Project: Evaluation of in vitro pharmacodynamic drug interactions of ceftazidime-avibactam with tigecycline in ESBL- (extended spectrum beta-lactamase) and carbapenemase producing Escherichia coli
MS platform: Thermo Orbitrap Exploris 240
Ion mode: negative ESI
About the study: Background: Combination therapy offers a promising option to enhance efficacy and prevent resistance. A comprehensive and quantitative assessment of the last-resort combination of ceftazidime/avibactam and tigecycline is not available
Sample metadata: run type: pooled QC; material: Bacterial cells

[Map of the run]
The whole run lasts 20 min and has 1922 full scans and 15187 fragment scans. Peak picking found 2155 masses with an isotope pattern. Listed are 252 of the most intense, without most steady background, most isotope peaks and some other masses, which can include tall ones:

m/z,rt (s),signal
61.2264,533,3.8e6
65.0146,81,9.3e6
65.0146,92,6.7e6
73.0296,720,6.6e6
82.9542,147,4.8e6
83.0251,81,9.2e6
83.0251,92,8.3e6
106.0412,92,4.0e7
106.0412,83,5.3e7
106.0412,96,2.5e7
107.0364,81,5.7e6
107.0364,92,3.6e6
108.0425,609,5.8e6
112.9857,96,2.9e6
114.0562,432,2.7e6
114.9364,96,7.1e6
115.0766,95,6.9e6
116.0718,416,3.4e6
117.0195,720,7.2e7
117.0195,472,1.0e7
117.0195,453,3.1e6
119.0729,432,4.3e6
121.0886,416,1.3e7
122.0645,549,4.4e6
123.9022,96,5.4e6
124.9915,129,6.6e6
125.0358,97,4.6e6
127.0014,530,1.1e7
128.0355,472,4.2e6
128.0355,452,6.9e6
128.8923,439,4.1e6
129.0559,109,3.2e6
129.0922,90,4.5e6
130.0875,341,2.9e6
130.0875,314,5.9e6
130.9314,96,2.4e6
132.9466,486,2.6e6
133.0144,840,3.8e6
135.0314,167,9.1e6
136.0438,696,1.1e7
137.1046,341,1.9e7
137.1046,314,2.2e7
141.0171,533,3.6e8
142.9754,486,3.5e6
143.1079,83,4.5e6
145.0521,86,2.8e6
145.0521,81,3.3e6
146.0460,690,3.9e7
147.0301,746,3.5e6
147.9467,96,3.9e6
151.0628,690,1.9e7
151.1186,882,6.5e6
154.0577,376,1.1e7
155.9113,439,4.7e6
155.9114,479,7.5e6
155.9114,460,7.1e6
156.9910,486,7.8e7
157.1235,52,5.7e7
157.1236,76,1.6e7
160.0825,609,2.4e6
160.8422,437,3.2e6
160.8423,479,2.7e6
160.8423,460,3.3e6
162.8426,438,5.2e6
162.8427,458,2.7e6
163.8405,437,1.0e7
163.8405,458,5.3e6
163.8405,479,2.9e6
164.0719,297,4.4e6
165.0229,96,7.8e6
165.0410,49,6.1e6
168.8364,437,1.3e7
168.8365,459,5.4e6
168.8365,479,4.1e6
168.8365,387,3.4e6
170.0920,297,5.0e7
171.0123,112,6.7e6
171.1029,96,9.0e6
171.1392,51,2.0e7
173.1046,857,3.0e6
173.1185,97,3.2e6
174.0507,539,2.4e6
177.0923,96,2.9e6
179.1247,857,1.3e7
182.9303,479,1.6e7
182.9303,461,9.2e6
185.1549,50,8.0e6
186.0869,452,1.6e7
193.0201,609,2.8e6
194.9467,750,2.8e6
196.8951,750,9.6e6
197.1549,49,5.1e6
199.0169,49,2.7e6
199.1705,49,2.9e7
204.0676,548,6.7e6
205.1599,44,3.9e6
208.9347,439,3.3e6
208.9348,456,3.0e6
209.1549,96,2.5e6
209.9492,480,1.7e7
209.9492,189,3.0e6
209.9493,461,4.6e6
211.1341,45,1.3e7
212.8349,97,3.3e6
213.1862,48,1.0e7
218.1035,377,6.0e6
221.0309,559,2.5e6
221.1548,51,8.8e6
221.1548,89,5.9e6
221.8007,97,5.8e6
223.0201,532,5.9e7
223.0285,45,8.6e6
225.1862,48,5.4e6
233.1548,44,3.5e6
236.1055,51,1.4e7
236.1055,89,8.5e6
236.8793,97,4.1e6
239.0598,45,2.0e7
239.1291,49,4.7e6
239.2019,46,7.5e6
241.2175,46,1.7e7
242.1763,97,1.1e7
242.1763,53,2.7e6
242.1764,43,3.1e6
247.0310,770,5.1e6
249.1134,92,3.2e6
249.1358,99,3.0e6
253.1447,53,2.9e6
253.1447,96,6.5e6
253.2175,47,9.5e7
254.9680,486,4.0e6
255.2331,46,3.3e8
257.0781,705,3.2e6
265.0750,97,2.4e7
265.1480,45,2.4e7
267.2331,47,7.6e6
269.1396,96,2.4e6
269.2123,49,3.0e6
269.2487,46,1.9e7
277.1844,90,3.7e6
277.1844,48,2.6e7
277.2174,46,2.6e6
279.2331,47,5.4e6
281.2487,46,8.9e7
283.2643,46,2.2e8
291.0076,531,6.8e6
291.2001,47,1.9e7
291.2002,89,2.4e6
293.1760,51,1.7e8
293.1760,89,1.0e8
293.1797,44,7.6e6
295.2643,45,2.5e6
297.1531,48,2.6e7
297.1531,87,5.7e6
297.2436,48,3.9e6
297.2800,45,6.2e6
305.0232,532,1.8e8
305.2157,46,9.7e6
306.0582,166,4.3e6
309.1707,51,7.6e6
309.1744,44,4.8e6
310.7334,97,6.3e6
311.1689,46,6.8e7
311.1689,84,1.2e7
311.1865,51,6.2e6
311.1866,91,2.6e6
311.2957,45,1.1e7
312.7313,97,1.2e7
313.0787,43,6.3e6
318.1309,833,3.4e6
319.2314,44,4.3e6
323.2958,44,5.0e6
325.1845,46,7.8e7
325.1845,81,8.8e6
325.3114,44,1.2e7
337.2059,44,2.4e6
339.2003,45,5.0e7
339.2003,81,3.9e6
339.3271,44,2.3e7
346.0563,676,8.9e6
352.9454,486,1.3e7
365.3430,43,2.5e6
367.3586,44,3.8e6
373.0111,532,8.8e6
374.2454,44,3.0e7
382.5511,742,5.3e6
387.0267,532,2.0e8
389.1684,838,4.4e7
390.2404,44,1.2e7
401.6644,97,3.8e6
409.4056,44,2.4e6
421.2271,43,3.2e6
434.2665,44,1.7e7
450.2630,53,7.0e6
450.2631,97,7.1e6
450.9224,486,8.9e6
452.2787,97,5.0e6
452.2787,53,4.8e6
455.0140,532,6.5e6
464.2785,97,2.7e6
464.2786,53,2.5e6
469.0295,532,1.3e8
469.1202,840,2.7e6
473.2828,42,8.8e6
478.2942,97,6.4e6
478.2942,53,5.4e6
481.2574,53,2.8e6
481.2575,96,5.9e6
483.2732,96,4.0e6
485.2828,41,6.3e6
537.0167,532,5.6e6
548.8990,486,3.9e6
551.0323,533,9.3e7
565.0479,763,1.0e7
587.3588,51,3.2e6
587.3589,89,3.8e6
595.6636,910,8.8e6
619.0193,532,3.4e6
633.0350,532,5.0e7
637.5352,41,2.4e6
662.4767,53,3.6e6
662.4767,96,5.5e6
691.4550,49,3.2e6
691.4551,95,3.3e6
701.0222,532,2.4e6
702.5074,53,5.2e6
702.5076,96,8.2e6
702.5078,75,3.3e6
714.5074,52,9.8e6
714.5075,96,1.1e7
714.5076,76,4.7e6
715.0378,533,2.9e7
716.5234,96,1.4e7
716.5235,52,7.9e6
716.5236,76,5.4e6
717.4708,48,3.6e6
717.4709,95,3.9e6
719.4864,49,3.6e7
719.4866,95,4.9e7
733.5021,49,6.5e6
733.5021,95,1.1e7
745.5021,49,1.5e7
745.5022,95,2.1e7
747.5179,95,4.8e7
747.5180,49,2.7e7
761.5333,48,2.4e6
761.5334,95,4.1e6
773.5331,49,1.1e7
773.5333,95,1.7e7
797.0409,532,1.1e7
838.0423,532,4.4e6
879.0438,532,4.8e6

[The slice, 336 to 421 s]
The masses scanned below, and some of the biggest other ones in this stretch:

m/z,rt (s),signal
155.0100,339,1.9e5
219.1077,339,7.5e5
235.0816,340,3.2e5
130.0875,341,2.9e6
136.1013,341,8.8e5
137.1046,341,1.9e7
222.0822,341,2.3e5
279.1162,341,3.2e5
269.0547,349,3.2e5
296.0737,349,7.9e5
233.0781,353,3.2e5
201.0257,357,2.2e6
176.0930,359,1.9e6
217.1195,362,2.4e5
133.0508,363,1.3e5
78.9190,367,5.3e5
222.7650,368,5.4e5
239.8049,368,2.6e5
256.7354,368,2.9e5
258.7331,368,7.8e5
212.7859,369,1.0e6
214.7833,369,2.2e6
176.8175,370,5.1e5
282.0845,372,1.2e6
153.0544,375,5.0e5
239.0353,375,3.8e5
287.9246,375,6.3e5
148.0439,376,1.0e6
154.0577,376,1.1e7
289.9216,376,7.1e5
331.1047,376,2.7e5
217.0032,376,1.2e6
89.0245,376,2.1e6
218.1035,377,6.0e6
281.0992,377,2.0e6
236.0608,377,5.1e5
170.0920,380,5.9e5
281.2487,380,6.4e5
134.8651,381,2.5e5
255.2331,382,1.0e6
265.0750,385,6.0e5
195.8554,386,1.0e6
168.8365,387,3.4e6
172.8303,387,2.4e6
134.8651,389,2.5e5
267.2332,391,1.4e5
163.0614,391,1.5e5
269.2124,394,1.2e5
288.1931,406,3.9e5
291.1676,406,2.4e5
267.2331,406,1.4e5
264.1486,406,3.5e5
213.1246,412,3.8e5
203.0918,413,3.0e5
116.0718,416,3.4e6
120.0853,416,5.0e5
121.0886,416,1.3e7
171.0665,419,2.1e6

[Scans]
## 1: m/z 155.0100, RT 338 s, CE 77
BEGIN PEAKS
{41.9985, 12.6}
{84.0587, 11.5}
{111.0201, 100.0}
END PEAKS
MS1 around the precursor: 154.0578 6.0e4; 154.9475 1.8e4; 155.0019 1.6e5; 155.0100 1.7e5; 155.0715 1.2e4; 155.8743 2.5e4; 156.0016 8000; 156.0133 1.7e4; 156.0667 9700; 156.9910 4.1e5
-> Likely formula C5H4N2O4 ([M-H]-, ion C5H3N2O4-).
Fragment ions: 41.9985 CNO-; 111.0201 C4H3N2O2- loss of CO2
Ranked candidates for C5H4N2O4 [M-H]-: Orotic acid, O=C(O)c1cc(O)nc(O)n1: 36%; 1H-pyrazole-3,5-dicarboxylic acid, O=C(O)c1cc(C(=O)O)[nH]n1: 6%; 2,4-dihydroxypyrimidine-5-carboxylic acid, O=C(O)c1c[nH]c(=O)[nH]c1=O: 4%; other: 54%

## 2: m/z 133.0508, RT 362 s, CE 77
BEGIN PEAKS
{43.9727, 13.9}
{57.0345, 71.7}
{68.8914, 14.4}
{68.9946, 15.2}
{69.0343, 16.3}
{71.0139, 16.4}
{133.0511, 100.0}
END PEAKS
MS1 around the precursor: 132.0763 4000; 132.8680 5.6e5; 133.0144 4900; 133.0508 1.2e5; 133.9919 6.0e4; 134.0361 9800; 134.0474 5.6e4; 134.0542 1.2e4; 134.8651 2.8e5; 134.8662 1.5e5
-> Composition C5H9O4-; not identified further.
Fragment ions: 57.0345 C3H5O- loss of C2H4O3; 69.0343 C4H5O- loss of CH2O2 + H2O; 71.0139 C3H3O2- loss of C2H6O2; 133.0511 precursor

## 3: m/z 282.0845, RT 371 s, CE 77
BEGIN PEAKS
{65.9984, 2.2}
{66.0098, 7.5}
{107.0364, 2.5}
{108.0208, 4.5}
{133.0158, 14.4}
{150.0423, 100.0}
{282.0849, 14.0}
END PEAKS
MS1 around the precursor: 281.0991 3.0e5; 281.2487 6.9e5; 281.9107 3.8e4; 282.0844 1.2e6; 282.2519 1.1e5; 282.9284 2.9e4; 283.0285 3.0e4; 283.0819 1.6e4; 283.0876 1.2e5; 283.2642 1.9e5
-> C10H13N5O5, seen as [M-H]-. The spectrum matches Guanosine, Nc1nc(=O)c2ncn(C3OC(CO)C(O)C3O)c2[nH]1 (MSI level 2). (Nucleosides, nucleotides, and analogues / Purine nucleosides).
Fragment ions: 107.0364 C4H3N4-; 108.0208 C4H2N3O-; 150.0423 C5H4N5O-; 282.0849 precursor

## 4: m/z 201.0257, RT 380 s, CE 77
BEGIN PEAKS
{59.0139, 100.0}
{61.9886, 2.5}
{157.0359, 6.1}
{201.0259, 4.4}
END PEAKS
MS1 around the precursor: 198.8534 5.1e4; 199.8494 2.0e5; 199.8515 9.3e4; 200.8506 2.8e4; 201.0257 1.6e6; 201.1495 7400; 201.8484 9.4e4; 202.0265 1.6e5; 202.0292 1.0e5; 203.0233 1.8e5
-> Ranked ion formulas (unconfirmed): C5H13O4S2-, score 0.14.

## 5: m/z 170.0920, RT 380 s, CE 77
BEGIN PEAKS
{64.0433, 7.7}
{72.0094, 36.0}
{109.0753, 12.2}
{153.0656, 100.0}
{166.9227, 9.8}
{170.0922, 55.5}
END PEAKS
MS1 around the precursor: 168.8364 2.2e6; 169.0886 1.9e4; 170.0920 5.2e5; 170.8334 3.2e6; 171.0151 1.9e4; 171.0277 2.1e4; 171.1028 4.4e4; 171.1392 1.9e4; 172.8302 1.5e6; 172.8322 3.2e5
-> Precursor loses NH3 to 153.0656.

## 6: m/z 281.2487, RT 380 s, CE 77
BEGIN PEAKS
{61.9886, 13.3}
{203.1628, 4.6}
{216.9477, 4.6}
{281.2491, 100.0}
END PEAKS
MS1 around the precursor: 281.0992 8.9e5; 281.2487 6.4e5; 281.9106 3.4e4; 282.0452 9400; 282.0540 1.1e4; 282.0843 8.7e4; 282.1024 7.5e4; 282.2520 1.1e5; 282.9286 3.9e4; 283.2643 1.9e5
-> Composition C18H33O2-; not identified further. The spectrum may be mixed.

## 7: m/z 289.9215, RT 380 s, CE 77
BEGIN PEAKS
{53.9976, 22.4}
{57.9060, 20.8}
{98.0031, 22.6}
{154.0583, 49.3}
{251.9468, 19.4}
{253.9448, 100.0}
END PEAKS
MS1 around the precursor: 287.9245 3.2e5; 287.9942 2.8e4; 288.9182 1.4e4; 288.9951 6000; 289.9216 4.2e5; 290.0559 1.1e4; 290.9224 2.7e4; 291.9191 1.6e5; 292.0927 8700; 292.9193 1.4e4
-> Likely inorganic or metal-containing ion.

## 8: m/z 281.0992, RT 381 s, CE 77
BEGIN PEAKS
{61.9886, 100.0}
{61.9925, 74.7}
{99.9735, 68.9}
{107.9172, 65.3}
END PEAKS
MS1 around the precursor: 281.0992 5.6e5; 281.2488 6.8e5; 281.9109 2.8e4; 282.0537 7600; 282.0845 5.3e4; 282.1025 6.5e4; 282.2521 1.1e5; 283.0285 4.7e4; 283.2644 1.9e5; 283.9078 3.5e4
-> Ion formula probably C9H17N2O8-. This scan alone may not settle the call. The spectrum may be mixed.

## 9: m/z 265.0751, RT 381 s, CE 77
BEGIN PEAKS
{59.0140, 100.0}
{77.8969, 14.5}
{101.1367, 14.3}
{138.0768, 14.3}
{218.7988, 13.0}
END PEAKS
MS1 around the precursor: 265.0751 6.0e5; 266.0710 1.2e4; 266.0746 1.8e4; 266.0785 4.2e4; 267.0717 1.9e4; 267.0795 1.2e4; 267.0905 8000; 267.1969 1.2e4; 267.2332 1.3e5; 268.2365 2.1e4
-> Ion formula probably C10H17O6S-. This scan alone may not settle the call.
Fragment ions: 59.0140 C2H3O2-

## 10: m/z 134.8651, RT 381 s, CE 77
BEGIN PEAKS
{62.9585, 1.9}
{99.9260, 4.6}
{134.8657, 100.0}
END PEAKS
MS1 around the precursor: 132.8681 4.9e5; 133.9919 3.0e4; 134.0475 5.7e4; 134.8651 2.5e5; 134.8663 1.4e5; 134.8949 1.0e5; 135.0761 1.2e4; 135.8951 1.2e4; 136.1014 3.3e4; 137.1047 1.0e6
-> Likely inorganic or metal-containing ion. The spectrum may be mixed.

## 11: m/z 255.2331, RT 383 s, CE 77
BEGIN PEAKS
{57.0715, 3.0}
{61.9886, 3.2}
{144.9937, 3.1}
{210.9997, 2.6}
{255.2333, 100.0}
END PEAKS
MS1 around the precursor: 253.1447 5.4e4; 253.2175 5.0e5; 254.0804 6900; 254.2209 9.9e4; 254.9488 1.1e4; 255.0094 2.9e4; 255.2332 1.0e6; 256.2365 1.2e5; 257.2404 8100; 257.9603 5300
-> Composition C16H31O2-; not identified further.

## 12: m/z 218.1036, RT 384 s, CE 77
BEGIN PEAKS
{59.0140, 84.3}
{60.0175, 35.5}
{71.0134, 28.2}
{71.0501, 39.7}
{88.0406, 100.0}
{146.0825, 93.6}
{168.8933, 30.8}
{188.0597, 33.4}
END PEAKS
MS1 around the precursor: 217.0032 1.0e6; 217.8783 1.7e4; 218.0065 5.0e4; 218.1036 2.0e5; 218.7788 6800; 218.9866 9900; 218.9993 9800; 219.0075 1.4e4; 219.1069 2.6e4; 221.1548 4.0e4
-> [M-H]- of C9H17NO5, probably pantothenic acid, CC(C)(CO)C(O)C(=O)NCCC(=O)O. Likely class: Organooxygen compounds.
Fragment ions: 59.0140 C2H3O2- acetate or sugar cross-ring ion; 71.0134 C3H3O2-; 71.0501 C4H7O-; 88.0406 C3H6NO2-; 146.0825 C6H12NO3- loss of C3H4O2
Ranked candidates for C9H17NO5 [M-H]-: pantothenic acid, CC(C)(CO)C(O)C(=O)NCCC(=O)O: 90%; other: 10%

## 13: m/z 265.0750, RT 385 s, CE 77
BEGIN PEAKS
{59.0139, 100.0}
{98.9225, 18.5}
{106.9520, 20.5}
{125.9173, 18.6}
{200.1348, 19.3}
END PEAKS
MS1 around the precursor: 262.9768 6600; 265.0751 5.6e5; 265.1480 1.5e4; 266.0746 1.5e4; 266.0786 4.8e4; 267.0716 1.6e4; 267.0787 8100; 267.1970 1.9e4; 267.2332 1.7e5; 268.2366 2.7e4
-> Likely formula C10H18O6S ([M-H]-, ion C10H17O6S-). This scan alone may not settle the call.
Fragment ions: 59.0139 C2H3O2-

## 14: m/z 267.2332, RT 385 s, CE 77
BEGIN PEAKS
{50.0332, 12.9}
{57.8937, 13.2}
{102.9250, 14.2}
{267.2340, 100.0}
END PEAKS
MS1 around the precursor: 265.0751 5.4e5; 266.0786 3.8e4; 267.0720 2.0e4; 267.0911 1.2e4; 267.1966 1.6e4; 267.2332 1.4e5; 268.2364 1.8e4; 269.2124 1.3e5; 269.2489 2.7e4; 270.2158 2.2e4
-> Composition C17H31O2-; not identified further.

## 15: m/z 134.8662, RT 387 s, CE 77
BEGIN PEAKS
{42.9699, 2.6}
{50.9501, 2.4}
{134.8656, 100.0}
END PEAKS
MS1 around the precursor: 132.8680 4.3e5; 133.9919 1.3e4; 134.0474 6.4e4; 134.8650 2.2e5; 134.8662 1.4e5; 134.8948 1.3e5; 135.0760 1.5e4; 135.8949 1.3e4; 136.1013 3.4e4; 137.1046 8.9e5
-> Likely inorganic or metal-containing ion. This scan alone may not settle the call. The spectrum may be mixed.

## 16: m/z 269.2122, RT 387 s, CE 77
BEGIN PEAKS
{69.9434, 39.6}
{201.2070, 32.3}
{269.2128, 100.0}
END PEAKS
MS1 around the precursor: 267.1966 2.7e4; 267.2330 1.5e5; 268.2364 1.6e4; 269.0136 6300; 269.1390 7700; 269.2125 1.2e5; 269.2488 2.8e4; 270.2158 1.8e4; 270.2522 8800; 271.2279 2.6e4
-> Ion formula probably C16H29O3-. This scan alone may not settle the call.

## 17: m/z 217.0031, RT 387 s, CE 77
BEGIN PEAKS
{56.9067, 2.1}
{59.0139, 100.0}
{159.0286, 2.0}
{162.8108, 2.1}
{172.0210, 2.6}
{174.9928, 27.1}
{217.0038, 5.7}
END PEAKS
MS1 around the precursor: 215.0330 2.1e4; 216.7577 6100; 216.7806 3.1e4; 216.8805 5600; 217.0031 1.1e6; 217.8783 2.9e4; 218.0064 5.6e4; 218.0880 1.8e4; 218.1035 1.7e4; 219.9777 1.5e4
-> Precursor loses C2H2O to 174.9928. Ranked ion formulas (unconfirmed): C4H11O6P2-, score 0.27.

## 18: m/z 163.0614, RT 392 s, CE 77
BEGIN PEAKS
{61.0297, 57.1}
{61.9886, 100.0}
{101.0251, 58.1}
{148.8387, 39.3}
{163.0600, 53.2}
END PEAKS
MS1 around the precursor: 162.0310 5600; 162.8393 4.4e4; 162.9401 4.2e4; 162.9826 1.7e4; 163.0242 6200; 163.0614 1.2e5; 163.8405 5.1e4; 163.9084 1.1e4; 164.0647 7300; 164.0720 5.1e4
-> Composition C6H11O5-; not identified further.

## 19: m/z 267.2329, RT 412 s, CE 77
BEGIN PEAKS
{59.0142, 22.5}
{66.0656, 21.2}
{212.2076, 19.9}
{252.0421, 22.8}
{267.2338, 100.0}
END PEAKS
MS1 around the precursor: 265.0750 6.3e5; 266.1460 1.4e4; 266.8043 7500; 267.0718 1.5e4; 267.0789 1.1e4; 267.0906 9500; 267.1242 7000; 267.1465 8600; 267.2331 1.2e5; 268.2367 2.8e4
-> Ion formula probably C17H31O2-. This scan alone may not settle the call.

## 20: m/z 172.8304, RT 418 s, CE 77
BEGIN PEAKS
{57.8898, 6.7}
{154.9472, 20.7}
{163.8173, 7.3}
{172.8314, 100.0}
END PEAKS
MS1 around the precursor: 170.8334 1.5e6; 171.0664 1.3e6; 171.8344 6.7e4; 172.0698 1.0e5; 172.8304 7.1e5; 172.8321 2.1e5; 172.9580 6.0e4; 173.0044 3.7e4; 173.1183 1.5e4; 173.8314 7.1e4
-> Likely inorganic or metal-containing ion. This scan alone may not settle the call.

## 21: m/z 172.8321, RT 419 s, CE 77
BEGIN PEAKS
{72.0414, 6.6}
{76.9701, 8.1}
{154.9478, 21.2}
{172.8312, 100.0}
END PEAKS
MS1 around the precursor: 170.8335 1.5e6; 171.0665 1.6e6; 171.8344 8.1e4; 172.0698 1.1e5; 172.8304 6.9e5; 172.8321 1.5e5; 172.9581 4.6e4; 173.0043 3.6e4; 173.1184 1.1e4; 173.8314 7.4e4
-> Likely inorganic or metal-containing ion. This scan alone may not settle the call.

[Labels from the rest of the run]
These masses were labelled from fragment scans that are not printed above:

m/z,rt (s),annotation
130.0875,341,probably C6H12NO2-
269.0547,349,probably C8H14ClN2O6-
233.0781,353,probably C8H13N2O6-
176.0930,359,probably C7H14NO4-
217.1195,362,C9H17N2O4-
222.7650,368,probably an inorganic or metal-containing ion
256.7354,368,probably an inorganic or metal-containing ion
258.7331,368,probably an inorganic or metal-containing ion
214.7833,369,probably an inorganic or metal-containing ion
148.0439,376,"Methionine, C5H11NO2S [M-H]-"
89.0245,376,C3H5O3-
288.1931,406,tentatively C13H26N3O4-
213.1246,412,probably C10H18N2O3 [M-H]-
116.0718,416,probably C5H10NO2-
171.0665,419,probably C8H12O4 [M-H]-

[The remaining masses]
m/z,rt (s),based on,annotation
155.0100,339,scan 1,probably C5H4N2O4 [M-H]-
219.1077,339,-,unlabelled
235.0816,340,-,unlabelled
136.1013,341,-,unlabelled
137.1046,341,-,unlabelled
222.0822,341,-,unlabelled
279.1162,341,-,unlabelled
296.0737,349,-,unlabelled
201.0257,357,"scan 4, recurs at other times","unlabelled (perhaps background, or a peak's tail)"
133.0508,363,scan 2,C5H9O4-
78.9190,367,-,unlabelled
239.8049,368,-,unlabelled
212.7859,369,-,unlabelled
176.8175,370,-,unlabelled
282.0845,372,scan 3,"putatively Guanosine, C10H13N5O5 [M-H]-"
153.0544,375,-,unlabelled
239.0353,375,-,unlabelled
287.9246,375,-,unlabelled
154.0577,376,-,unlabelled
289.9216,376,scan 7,probably an inorganic or metal-containing ion
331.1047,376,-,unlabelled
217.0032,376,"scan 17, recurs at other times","unlabelled (perhaps background, or a peak's tail)"
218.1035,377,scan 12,"likely pantothenic acid, C9H17NO5 [M-H]-"
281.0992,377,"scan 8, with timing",probably [M+NO3]- of the molecule that gives 218.1035 (likely pantothenic acid)
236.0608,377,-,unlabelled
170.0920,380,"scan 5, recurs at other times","unlabelled (perhaps background, or a peak's tail)"
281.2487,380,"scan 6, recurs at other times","probably C18H33O2- (the spectrum may be mixed) (perhaps background, or a peak's tail)"
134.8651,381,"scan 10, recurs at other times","probably an inorganic or metal-containing ion (perhaps background, or a peak's tail)"
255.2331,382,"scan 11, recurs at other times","probably C16H31O2- (perhaps background, or a peak's tail)"
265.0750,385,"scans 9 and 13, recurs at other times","probably C10H18O6S [M-H]- (perhaps background, or a peak's tail)"
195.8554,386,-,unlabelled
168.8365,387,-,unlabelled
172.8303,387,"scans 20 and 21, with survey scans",probably an isotope peak of 170.8334
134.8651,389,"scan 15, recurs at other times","probably an inorganic or metal-containing ion (perhaps background, or a peak's tail)"
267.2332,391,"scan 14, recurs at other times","probably C17H31O2- (perhaps background, or a peak's tail)"
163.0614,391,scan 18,probably C6H11O5-
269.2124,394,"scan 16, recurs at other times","tentatively C16H29O3- (perhaps background, or a peak's tail)"
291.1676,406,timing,probably [M+NO3]- of the molecule that gives 288.1931 (tentatively C11H23N3O2)
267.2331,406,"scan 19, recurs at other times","tentatively C17H31O2- (perhaps background, or a peak's tail)"
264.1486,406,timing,probably [M+Cl]- of the molecule that gives 288.1931 (tentatively C11H23N3O2)
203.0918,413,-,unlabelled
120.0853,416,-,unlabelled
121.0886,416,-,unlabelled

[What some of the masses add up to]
- At 377 s, 2 masses probably come from one molecule, likely pantothenic acid (C9H17NO5): 218.1035 [M-H]- and 281.0992 [M+NO3]-.
- At 406 s, 3 masses probably come from one molecule, C11H23N3O2: 288.1931 [M+CH3COO]-, 264.1486 [M+Cl]- and 291.1676 [M+NO3]-.